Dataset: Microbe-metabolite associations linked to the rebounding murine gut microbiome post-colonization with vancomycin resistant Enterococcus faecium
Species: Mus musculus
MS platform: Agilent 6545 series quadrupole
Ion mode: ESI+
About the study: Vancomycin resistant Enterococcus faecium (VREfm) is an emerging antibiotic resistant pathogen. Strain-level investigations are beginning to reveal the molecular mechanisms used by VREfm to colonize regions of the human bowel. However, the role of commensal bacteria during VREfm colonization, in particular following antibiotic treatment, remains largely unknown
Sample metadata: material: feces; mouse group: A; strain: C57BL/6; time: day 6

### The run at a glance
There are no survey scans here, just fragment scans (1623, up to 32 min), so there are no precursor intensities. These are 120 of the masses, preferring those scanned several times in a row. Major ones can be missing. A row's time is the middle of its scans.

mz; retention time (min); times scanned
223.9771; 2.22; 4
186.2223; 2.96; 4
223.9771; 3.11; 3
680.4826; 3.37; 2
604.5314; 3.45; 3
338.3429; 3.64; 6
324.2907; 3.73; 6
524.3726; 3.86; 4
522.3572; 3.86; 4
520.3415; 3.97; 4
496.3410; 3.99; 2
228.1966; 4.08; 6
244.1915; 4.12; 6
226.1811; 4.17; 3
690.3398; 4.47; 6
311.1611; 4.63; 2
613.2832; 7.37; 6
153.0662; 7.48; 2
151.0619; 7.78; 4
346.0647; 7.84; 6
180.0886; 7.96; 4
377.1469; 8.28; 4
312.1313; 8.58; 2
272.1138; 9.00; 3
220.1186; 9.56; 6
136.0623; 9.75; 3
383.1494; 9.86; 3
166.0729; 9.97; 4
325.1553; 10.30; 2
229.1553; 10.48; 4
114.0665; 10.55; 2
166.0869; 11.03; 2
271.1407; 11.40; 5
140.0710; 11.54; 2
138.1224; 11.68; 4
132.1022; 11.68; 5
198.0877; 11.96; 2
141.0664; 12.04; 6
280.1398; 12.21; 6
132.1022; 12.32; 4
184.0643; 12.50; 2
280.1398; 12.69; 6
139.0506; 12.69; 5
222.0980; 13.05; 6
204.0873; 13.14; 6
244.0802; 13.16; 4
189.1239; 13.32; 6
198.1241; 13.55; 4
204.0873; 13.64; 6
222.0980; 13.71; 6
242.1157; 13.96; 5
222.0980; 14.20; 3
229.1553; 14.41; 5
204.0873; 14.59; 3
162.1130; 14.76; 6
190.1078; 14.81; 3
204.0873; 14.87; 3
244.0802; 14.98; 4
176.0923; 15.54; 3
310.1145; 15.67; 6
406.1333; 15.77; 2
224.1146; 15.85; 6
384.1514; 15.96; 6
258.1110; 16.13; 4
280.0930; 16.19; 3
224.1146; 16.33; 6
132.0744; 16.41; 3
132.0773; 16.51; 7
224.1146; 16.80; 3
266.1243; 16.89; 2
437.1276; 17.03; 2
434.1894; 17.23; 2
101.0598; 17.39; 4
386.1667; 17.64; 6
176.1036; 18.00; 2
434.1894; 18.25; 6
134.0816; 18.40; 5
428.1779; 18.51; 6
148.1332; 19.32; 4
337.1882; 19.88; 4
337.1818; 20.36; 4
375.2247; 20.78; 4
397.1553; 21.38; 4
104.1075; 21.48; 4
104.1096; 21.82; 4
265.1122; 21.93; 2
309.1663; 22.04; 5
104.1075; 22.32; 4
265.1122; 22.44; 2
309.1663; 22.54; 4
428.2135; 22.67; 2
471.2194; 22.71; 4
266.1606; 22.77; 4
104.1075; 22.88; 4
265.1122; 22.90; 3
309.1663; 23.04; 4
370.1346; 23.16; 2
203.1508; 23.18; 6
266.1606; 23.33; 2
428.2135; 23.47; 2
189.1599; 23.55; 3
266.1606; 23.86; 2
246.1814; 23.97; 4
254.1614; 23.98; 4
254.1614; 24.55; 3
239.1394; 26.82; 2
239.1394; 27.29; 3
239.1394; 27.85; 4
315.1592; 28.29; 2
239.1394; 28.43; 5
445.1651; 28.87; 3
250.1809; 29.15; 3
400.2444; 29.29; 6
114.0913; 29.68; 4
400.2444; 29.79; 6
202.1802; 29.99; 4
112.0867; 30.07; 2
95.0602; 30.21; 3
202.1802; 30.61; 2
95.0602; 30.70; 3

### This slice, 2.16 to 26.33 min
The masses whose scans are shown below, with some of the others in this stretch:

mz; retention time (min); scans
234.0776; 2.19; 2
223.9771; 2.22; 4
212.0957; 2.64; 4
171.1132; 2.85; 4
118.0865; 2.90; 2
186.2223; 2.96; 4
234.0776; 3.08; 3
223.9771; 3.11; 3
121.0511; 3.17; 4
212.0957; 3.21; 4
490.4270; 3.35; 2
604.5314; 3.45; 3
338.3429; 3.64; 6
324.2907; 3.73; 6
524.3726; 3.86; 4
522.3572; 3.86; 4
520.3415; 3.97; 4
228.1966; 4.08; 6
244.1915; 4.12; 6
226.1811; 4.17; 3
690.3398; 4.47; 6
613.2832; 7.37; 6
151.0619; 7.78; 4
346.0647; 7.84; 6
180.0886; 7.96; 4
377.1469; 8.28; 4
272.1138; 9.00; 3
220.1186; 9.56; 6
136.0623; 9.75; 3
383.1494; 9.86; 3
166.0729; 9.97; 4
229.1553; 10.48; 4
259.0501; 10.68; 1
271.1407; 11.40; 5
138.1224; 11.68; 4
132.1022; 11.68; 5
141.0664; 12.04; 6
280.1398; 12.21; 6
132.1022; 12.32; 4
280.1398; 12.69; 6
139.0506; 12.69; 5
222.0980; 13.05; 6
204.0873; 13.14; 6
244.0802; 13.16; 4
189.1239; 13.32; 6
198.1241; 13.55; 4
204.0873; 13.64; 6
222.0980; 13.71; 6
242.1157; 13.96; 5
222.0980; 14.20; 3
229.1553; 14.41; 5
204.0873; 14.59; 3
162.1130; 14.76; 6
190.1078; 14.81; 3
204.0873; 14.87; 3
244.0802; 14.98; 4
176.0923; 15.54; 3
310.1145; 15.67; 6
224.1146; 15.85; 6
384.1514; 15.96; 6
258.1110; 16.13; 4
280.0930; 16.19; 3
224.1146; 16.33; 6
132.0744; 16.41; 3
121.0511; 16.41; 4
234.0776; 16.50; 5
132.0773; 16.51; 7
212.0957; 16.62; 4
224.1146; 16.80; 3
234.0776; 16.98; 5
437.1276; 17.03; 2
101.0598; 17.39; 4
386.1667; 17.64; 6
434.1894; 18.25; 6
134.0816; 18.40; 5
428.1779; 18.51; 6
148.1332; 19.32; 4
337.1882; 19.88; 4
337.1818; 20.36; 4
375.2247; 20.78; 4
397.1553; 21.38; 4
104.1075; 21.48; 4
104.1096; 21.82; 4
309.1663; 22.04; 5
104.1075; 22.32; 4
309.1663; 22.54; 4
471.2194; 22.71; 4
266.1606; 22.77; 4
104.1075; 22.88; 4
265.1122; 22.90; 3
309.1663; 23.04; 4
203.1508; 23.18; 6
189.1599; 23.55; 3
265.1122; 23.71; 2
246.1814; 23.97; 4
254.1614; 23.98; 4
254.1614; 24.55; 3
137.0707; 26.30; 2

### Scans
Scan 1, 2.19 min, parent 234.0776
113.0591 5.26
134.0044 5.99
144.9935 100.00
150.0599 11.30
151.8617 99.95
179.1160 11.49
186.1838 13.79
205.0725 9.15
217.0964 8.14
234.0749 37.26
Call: Ion formula C7H17NNaO4S+; adduct and structure open. This scan alone may not settle the call.

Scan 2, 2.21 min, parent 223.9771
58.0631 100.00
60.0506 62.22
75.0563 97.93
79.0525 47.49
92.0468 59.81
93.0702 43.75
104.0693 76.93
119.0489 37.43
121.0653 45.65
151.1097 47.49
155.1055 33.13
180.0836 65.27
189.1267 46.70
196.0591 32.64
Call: Unknown.

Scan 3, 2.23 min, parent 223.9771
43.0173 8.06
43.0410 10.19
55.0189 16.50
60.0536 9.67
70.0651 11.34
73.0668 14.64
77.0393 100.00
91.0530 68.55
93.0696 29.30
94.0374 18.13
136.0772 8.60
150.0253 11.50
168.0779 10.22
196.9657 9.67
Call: Not annotated.

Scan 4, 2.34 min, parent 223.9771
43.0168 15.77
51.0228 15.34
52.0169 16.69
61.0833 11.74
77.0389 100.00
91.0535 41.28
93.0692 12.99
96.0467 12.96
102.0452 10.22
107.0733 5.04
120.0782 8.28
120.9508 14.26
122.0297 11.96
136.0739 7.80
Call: Unassigned.

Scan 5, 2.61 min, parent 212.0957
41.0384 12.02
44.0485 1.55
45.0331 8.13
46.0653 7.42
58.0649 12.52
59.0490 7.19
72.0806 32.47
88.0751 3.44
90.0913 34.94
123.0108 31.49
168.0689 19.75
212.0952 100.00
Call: Ion formula C7H18NO4S+; adduct and structure open. Class: Organic sulfonic acids and derivatives.

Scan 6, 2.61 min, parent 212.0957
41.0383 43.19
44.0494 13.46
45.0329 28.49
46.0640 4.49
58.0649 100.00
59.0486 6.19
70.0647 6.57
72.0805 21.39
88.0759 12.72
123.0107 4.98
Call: Fragments: 58.0649 C3H8N+, 45.0329 C2H5O+, 41.0383 C3H5+. [M]+ of C7H18NO4S, probably C[N+](C)(CCO)CCCS(=O)(=O)[O-]. Class: Organic sulfonic acids and derivatives.
Ranked candidates for C7H17NO4S [M]+:
  C[N+](C)(CCO)CCCS(=O)(=O)[O-]: 0.81
  other: 0.19

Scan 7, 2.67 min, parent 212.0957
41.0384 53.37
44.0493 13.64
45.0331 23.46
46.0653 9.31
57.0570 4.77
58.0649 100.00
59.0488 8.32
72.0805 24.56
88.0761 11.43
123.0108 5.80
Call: [M]+ of C7H18NO4S, probably C[N+](C)(CCO)CCCS(=O)(=O)[O-]. Class: Organic sulfonic acids and derivatives.
Ranked candidates for C7H17NO4S [M]+:
  C[N+](C)(CCO)CCCS(=O)(=O)[O-]: 0.81
  other: 0.19

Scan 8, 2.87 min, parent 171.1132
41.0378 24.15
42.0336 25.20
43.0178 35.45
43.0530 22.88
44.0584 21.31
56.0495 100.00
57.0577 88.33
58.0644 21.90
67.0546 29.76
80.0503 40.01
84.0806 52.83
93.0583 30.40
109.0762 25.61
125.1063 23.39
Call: Assigned product ions: 84.0806 C5H10N+, 56.0495 C3H6N+, 43.0178 C2H3O+. Ion C8H15N2O2+, likely [M+H]+ of C8H14N2O2; structure open.

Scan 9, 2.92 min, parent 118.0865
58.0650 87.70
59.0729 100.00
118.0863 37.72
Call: Ion formula C5H12NO2+; adduct and structure open.

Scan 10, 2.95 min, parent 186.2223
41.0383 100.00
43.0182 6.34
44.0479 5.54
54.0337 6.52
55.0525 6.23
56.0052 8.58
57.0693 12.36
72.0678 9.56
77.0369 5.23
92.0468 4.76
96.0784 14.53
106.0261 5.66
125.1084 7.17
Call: Ion formula C12H28N+; adduct and structure open. Class: Organonitrogen compounds. This scan alone may not settle the call.

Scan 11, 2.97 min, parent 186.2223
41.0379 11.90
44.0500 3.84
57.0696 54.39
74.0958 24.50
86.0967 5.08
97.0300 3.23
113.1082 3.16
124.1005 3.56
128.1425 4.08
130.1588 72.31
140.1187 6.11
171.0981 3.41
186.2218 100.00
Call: Fragments: 130.1588 C8H20N+, 74.0958 C4H12N+, 57.0696 C4H9+, 41.0379 C3H5+. Ion formula C12H28N+; adduct and structure open. Class: Organonitrogen compounds.

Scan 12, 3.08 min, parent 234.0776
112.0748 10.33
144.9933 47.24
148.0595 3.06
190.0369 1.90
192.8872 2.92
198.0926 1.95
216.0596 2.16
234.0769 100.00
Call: Assigned ions: 148.0595 C5H10NO4+, 144.9933 C3H6NaO3S+, 112.0748 C6H10NO+. Ion C7H17NNaO4S+, likely [M+Na]+ of C7H17NO4S; structure open. Class: Organic sulfonic acids and derivatives.
Ranked candidates for C7H17NO4S [M+Na]+:
  C[N+](C)(CCO)CCCS(=O)(=O)[O-]: 0.31
  other: 0.69

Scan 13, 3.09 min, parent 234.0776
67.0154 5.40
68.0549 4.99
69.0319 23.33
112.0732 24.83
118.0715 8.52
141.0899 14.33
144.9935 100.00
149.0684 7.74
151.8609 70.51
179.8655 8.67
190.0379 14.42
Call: Ion C7H17NNaO4S+, likely [M+Na]+ of C7H17NO4S; structure open. Class: Organic sulfonic acids and derivatives. This scan alone may not settle the call.
Ranked candidates for C7H17NO4S [M+Na]+:
  C[N+](C)(CCO)CCCS(=O)(=O)[O-]: 0.46
  other: 0.54

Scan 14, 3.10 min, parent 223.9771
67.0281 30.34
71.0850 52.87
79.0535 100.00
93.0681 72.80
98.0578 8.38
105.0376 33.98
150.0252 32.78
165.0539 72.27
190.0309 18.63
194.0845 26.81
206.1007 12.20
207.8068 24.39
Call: No annotation.

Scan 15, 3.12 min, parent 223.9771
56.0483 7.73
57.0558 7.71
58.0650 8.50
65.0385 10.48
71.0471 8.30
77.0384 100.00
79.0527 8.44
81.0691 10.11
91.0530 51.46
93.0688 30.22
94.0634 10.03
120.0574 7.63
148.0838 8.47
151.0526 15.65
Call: No confident match or formula.

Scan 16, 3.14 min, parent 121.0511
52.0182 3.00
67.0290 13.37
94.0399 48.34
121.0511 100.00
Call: Assigned ions: 94.0399 C4H4N3+, 67.0290 C3H3N2+. [M+H]+ of C5H4N4, probably Purine, c1ncc2nc[nH]c2n1.
Ranked candidates for C5H4N4 [M+H]+:
  Purine, c1ncc2nc[nH]c2n1: 0.86
  other: 0.14

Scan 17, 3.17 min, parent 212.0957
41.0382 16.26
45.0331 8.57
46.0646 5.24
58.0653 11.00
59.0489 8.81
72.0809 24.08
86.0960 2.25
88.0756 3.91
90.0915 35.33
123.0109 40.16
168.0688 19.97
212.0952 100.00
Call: Assigned product ions: 123.0109 C3H7O3S+, 90.0915 C4H12NO+. Ion formula C7H18NO4S+; adduct and structure open. Class: Organic sulfonic acids and derivatives.

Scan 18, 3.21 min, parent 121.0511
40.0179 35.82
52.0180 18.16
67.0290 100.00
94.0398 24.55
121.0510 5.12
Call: Fragments: 67.0290 C3H3N2+, 40.0179 C2H2N+. Putatively Purine (C5H4N4, [M+H]+): c12cncnc1[nH]cn2. Belongs to Organoheterocyclic compounds / Imidazopyrimidines.

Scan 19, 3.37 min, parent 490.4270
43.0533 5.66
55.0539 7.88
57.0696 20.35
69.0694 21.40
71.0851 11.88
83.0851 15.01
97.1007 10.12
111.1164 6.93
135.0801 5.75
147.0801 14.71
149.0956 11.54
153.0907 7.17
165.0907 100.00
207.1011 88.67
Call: Assigned product ions: 207.1011 C12H15O3+, 165.0907 C10H13O2+, 69.0694 C5H9+, 57.0696 C4H9+. Level 2: alpha-TOCHOPHERYL ACETATE | C31H52O3 | [M+NH4]+ | CC(=O)Oc1c(C)c(C)c2c(c1C)CCC(C)(CCCC(C)CCCC(C)CCCC(C)C)O2 Chain isomers are possible. Class: Lipids and lipid-like molecules > Prenol lipids.

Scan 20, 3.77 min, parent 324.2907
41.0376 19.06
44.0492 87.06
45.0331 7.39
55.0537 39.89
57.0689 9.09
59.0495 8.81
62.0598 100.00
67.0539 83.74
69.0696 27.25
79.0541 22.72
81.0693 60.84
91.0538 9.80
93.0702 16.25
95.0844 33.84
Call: Assigned product ions: 67.0539 C5H7+, 62.0598 C2H8NO+, 44.0492 C2H6N+. Lipid: NAE 18:2 (C20H37NO2, [M+H]+). Double-bond position and branching are not determined.

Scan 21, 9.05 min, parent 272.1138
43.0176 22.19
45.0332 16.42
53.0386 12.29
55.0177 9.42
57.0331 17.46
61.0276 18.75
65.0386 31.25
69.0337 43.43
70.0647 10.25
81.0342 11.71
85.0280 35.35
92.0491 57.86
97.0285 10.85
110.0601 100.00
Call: Fragment formulas: 110.0601 C6H8NO+, 92.0491 C6H6N+, 85.0280 C4H5O2+, 69.0337 C4H5O+. Ion C12H18NO6+, likely [M+H]+ of C12H17NO6; structure open. Class: Organooxygen compounds.
Ranked candidates for C12H17NO6 [M+H]+:
  2-(2-aminophenoxy)-6-(hydroxymethyl)oxane-3,4,5-triol, Nc1ccccc1OC1OC(CO)C(O)C(O)C1O: 0.48
  P-aminophenyl-alpha-galactopyranoside, Nc1ccc(OC2OC(CO)C(O)C(O)C2O)cc1: 0.11
  other: 0.41

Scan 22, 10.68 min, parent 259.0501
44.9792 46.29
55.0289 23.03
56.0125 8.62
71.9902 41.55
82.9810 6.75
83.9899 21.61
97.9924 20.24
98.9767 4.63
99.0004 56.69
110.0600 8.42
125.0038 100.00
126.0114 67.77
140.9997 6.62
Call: Peaks explained: 126.0114 C4H4N3S+, 99.0004 C3H3N2S+. Ion C8H11N4O4S+, likely [M+H]+ of C8H10N4O4S; structure open.
Ranked candidates for C8H10N4O4S [M+H]+:
  CON=C(C(=O)NCC(=O)O)c1csc(N)n1 (in silico): 0.17
  other: 0.83

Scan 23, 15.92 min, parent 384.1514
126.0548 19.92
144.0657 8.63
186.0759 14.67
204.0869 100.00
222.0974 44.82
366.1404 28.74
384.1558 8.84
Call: Fragment formulas: 222.0974 C8H16NO6+, 204.0869 C8H14NO5+, 186.0759 C8H12NO4+, 144.0657 C6H10NO3+, 126.0548 C6H8NO2+. Gal.beta.1-4GlcNAc, CC(=O)NC1C(O)OC(CO)C(OC2OC(CO)C(O)C(O)C2O)C1O or a close isomer (C14H25NO11, [M+H]+). Class: Organooxygen compounds.
Ranked candidates for C14H25NO11 [M+H]+:
  Gal.beta.1-4GlcNAc, CC(=O)NC1C(O)OC(CO)C(OC2OC(CO)C(O)C(O)C2O)C1O: 0.46
  Glycan Lacto-N-biose, CC(=O)NC1C(O)OC(CO)C(O)C1OC1OC(CO)C(O)C(O)C1O: 0.12
  beta-Galp-(1->6)-GlcNAcp, CC(=O)NC1C(O)OC(COC2OC(CO)C(O)C(O)C2O)C(O)C1O: 0.05
  alpha-GlcpNAc-(1->1)-Glcp, CC(=O)NC1C(OC2OC(CO)C(O)C(O)C2O)OC(CO)C(O)C1O: 0.04
  other: 0.33

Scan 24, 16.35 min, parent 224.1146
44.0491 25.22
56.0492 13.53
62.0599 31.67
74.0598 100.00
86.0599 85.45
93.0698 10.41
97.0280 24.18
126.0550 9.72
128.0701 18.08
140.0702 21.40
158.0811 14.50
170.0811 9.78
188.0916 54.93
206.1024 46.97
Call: Peaks explained: 206.1024 C8H16NO5+, 188.0916 C8H14NO4+, 86.0599 C4H8NO+, 74.0598 C3H8NO+, 62.0599 C2H8NO+, 44.0491 C2H6N+. Ion C8H18NO6+, likely [M+H]+ of C8H17NO6; structure open. Class: Organooxygen compounds.

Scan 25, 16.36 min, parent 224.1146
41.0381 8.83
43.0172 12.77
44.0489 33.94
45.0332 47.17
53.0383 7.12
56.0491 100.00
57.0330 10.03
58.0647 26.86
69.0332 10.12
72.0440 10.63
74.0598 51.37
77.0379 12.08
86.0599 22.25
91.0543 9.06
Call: Fragments with one fitting formula: 74.0598 C3H8NO+, 58.0647 C3H8N+, 56.0491 C3H6N+, 45.0332 C2H5O+, 44.0489 C2H6N+.

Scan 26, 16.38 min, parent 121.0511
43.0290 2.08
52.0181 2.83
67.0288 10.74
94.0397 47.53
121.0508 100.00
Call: Fragments: 94.0397 C4H4N3+, 67.0288 C3H3N2+, 52.0181 C3H2N+. [M+H]+ of C5H4N4, probably Purine, c1ncc2nc[nH]c2n1.
Ranked candidates for C5H4N4 [M+H]+:
  Purine, c1ncc2nc[nH]c2n1: 0.86
  other: 0.14

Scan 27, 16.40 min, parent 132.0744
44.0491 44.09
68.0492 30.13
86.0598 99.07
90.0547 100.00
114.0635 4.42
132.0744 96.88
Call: No annotation.

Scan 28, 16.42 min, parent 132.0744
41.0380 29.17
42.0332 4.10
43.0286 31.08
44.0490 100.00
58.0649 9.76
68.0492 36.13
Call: Fragments with one fitting formula: 44.0490 C2H6N+.

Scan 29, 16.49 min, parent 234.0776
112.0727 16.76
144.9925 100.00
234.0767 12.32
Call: Fragments: 144.9925 C3H6NaO3S+, 112.0727 C4H11NNaO+. Ion C7H17NNaO4S+, likely [M+Na]+ of C7H17NO4S; structure open. Class: Organic sulfonic acids and derivatives.
Ranked candidates for C7H17NO4S [M+Na]+:
  C[N+](C)(CCO)CCCS(=O)(=O)[O-]: 0.51
  other: 0.49

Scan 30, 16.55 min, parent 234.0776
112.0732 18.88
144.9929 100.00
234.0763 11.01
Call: Peaks explained: 144.9929 C3H6NaO3S+, 112.0732 C4H11NNaO+. Ion C7H17NNaO4S+, likely [M+Na]+ of C7H17NO4S; structure open. Class: Organic sulfonic acids and derivatives.
Ranked candidates for C7H17NO4S [M+Na]+:
  C[N+](C)(CCO)CCCS(=O)(=O)[O-]: 0.51
  other: 0.49

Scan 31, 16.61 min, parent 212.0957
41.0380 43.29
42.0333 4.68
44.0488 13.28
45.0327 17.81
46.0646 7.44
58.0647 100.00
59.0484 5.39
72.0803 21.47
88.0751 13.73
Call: Peaks explained: 72.0803 C4H10N+, 58.0647 C3H8N+, 41.0380 C3H5+. [M]+ of C7H18NO4S, probably C[N+](C)(CCO)CCCS(=O)(=O)[O-]. Class: Organic sulfonic acids and derivatives.
Ranked candidates for C7H17NO4S [M]+:
  C[N+](C)(CCO)CCCS(=O)(=O)[O-]: 0.81
  other: 0.19

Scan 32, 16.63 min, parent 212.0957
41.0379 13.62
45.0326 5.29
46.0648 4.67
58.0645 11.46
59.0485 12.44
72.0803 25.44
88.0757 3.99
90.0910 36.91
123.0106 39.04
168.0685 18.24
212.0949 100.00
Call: Fragment formulas: 168.0685 C5H14NO3S+, 123.0106 C3H7O3S+, 90.0910 C4H12NO+, 72.0803 C4H10N+. Ion formula C7H18NO4S+; adduct and structure open. Class: Organic sulfonic acids and derivatives.

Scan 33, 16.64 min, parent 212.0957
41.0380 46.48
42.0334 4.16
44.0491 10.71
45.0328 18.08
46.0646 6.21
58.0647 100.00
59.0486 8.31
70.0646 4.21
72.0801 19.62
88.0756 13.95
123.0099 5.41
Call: Assigned product ions: 88.0756 C4H10NO+, 72.0801 C4H10N+, 58.0647 C3H8N+, 45.0328 C2H5O+, 44.0491 C2H6N+, 41.0380 C3H5+. [M]+ of C7H18NO4S, probably C[N+](C)(CCO)CCCS(=O)(=O)[O-]. Class: Organic sulfonic acids and derivatives.
Ranked candidates for C7H17NO4S [M]+:
  C[N+](C)(CCO)CCCS(=O)(=O)[O-]: 0.81
  other: 0.19

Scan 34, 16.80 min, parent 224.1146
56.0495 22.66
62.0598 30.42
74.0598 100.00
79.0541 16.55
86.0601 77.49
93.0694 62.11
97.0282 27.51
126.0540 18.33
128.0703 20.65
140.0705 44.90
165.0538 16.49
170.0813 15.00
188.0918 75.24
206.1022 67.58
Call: Fragment formulas: 206.1022 C8H16NO5+, 188.0918 C8H14NO4+, 140.0705 C7H10NO2+, 93.0694 C7H9+, 86.0601 C4H8NO+, 74.0598 C3H8NO+. Ion C8H18NO6+, likely [M+H]+ of C8H17NO6; structure open. Class: Organooxygen compounds.

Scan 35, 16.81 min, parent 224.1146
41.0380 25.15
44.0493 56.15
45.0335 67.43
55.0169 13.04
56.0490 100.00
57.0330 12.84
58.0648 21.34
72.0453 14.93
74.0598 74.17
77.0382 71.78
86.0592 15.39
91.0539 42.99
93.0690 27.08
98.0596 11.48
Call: Fragments with one fitting formula: 77.0382 C6H5+, 74.0598 C3H8NO+, 56.0490 C3H6N+, 45.0335 C2H5O+, 44.0493 C2H6N+.

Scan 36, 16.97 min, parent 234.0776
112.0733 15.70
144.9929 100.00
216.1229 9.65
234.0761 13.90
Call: Assigned product ions: 144.9929 C3H6NaO3S+, 112.0733 C4H11NNaO+. Ion C7H17NNaO4S+, likely [M+Na]+ of C7H17NO4S; structure open. Class: Organic sulfonic acids and derivatives.
Ranked candidates for C7H17NO4S [M+Na]+:
  C[N+](C)(CCO)CCCS(=O)(=O)[O-]: 0.50
  other: 0.50

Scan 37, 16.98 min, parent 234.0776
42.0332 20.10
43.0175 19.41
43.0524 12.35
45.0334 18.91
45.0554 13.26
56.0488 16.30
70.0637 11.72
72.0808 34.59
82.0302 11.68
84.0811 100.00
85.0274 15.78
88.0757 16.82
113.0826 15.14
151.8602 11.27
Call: Ion C7H17NNaO4S+, likely [M+Na]+ of C7H17NO4S; structure open. Class: Organic sulfonic acids and derivatives. This scan alone may not settle the call.
Ranked candidates for C7H17NO4S [M+Na]+:
  C[N+](C)(CCO)CCCS(=O)(=O)[O-]: 0.43
  other: 0.57

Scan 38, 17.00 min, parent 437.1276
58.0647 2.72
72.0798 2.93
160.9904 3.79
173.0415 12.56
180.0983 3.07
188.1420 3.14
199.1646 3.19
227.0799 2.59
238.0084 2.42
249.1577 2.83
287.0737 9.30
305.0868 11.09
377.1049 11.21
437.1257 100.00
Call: Ion formula C15H26NaO13+; adduct and structure open. This scan alone may not settle the call.

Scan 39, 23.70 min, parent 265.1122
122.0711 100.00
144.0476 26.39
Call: Fragments: 144.0476 C6H10NOS+, 122.0711 C6H8N3+. Ion formula C12H17N4OS+; adduct and structure open. Class: Diazines.

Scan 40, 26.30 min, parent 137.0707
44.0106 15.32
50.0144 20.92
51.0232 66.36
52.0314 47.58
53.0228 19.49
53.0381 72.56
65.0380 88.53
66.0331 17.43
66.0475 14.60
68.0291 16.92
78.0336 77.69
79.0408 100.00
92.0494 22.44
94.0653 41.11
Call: Assigned product ions: 78.0336 C5H4N+, 65.0380 C5H5+, 53.0381 C4H5+. Ion formula C7H9N2O+; adduct and structure open. Class: Pyridines and derivatives.
Ranked candidates for C7H9N2O [M]+:
  1-Methylnicotinamide, C[n+]1cccc(C(N)=O)c1: 0.28
  1-methylpyridin-1-ium-4-carboxamide, C[n+]1ccc(C(N)=O)cc1: 0.04
  other: 0.68

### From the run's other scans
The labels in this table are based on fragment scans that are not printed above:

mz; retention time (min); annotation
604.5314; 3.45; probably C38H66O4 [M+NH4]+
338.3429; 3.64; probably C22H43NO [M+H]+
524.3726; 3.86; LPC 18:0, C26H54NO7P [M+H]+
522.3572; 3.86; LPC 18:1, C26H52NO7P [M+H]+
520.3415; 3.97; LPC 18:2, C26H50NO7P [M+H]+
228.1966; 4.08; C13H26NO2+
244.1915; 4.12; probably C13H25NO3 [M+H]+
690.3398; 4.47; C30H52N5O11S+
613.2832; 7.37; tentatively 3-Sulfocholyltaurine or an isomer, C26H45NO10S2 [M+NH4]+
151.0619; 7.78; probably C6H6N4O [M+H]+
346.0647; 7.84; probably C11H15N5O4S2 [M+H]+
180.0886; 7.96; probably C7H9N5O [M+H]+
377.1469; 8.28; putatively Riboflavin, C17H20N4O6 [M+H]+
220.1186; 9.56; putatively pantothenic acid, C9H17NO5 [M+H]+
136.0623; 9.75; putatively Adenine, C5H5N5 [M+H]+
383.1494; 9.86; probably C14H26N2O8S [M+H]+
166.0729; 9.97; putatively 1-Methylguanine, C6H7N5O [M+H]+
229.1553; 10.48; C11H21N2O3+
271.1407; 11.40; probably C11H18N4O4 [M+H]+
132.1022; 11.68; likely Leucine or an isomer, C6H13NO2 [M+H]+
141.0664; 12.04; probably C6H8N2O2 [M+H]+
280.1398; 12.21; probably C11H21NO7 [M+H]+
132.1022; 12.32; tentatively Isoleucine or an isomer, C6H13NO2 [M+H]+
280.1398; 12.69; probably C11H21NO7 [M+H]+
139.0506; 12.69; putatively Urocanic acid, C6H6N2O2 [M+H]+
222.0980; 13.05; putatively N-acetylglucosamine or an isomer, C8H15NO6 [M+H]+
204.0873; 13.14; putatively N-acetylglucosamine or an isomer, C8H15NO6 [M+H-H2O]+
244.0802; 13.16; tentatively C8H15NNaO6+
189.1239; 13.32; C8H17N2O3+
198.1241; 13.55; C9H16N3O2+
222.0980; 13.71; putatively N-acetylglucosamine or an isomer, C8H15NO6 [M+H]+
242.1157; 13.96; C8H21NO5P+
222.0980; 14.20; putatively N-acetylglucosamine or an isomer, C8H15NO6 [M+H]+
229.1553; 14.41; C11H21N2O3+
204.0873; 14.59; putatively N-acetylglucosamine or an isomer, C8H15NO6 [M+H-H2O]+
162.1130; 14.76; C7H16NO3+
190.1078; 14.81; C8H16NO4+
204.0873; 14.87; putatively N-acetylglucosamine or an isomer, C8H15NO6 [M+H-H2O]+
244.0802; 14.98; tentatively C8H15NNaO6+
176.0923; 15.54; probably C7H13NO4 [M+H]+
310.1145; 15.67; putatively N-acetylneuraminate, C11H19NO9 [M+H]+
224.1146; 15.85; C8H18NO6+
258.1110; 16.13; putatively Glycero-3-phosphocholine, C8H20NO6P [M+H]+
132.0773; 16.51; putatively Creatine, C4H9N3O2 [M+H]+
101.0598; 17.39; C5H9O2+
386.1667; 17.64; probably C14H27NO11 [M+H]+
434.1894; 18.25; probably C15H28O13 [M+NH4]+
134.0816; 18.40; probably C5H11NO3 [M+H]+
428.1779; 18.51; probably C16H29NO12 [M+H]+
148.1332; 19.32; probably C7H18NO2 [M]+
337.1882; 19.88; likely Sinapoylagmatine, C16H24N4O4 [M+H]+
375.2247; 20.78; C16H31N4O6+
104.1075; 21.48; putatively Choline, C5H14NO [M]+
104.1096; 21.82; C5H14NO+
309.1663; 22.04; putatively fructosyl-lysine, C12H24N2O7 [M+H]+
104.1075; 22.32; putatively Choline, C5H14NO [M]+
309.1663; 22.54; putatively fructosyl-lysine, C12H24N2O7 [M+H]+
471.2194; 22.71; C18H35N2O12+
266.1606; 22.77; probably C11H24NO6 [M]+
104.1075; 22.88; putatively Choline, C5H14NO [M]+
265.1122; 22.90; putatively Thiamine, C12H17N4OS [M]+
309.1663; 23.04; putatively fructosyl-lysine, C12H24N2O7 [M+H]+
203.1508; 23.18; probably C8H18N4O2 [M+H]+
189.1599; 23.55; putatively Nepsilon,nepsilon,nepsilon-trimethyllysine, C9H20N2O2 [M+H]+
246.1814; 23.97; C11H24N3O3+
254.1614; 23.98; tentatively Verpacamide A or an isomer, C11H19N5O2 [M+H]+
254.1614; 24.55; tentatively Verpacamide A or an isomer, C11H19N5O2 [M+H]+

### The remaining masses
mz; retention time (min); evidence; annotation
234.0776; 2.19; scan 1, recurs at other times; probably C7H17NNaO4S+ (perhaps background, or a peak's tail)
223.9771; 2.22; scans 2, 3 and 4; no label
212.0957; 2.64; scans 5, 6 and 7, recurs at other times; likely C[N+](C)(CCO)CCCS(=O)(=O)[O-], C7H18NO4S [M]+, usually a lab contaminant (perhaps background, or a peak's tail)
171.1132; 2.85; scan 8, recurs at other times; probably C8H14N2O2 [M+H]+ (perhaps background, or a peak's tail)
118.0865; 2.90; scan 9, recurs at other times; C5H12NO2+ (perhaps background, or a peak's tail)
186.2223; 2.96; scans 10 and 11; probably C12H28N+
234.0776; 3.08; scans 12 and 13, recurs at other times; probably C7H17NO4S [M+Na]+ (perhaps background, or a peak's tail)
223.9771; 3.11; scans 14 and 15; no label
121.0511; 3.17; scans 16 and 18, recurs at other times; likely Purine, C5H4N4 [M+H]+ (perhaps background, or a peak's tail)
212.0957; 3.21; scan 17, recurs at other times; C7H18NO4S+ (perhaps background, or a peak's tail)
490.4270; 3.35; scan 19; putatively alpha-TOCHOPHERYL ACETATE or an isomer, C31H52O3 [M+NH4]+
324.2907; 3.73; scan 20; NAE 18:2, C20H37NO2 [M+H]+
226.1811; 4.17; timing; probably [M+H-H2O]+ of the molecule that gives 244.1915 (C13H25NO3)
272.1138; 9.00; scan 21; probably C12H17NO6 [M+H]+
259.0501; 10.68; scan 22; probably C8H10N4O4S [M+H]+
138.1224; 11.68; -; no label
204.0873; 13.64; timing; probably [M+H-H2O]+ of the molecule that gives 222.0980 (putatively N-acetylglucosamine or an isomer)
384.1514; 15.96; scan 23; Gal.beta.1-4GlcNAc or an isomer, C14H25NO11 [M+H]+
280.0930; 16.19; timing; probably [M+Na]+ of the molecule that gives 258.1110 (putatively Glycero-3-phosphocholine)
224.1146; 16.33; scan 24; probably C8H17NO6 [M+H]+
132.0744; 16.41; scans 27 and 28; no label
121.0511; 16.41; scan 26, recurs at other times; likely Purine, C5H4N4 [M+H]+ (perhaps background, or a peak's tail)
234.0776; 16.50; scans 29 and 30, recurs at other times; probably C7H17NO4S [M+Na]+ (perhaps background, or a peak's tail)
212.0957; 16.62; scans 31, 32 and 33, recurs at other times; likely C[N+](C)(CCO)CCCS(=O)(=O)[O-], C7H18NO4S [M]+, usually a lab contaminant (perhaps background, or a peak's tail)
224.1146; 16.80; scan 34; probably C8H17NO6 [M+H]+
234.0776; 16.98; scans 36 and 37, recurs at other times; probably C7H17NO4S [M+Na]+ (perhaps background, or a peak's tail)
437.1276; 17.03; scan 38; probably C15H26NaO13+
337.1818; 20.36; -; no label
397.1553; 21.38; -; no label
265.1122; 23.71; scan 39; C12H17N4OS+
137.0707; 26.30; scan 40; C7H9N2O+

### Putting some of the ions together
- At 4.12 min, 2 masses probably come from one molecule, C13H25NO3: 244.1915 [M+H]+ and 226.1811 [M+H-H2O]+.
- At 13.71 min, 2 masses probably come from one molecule, putatively N-acetylglucosamine or an isomer (C8H15NO6): 222.0980 [M+H]+ and 204.0873 [M+H-H2O]+.
- At 16.13 min, 2 masses probably come from one molecule, putatively Glycero-3-phosphocholine (C8H20NO6P): 258.1110 [M+H]+ and 280.0930 [M+Na]+.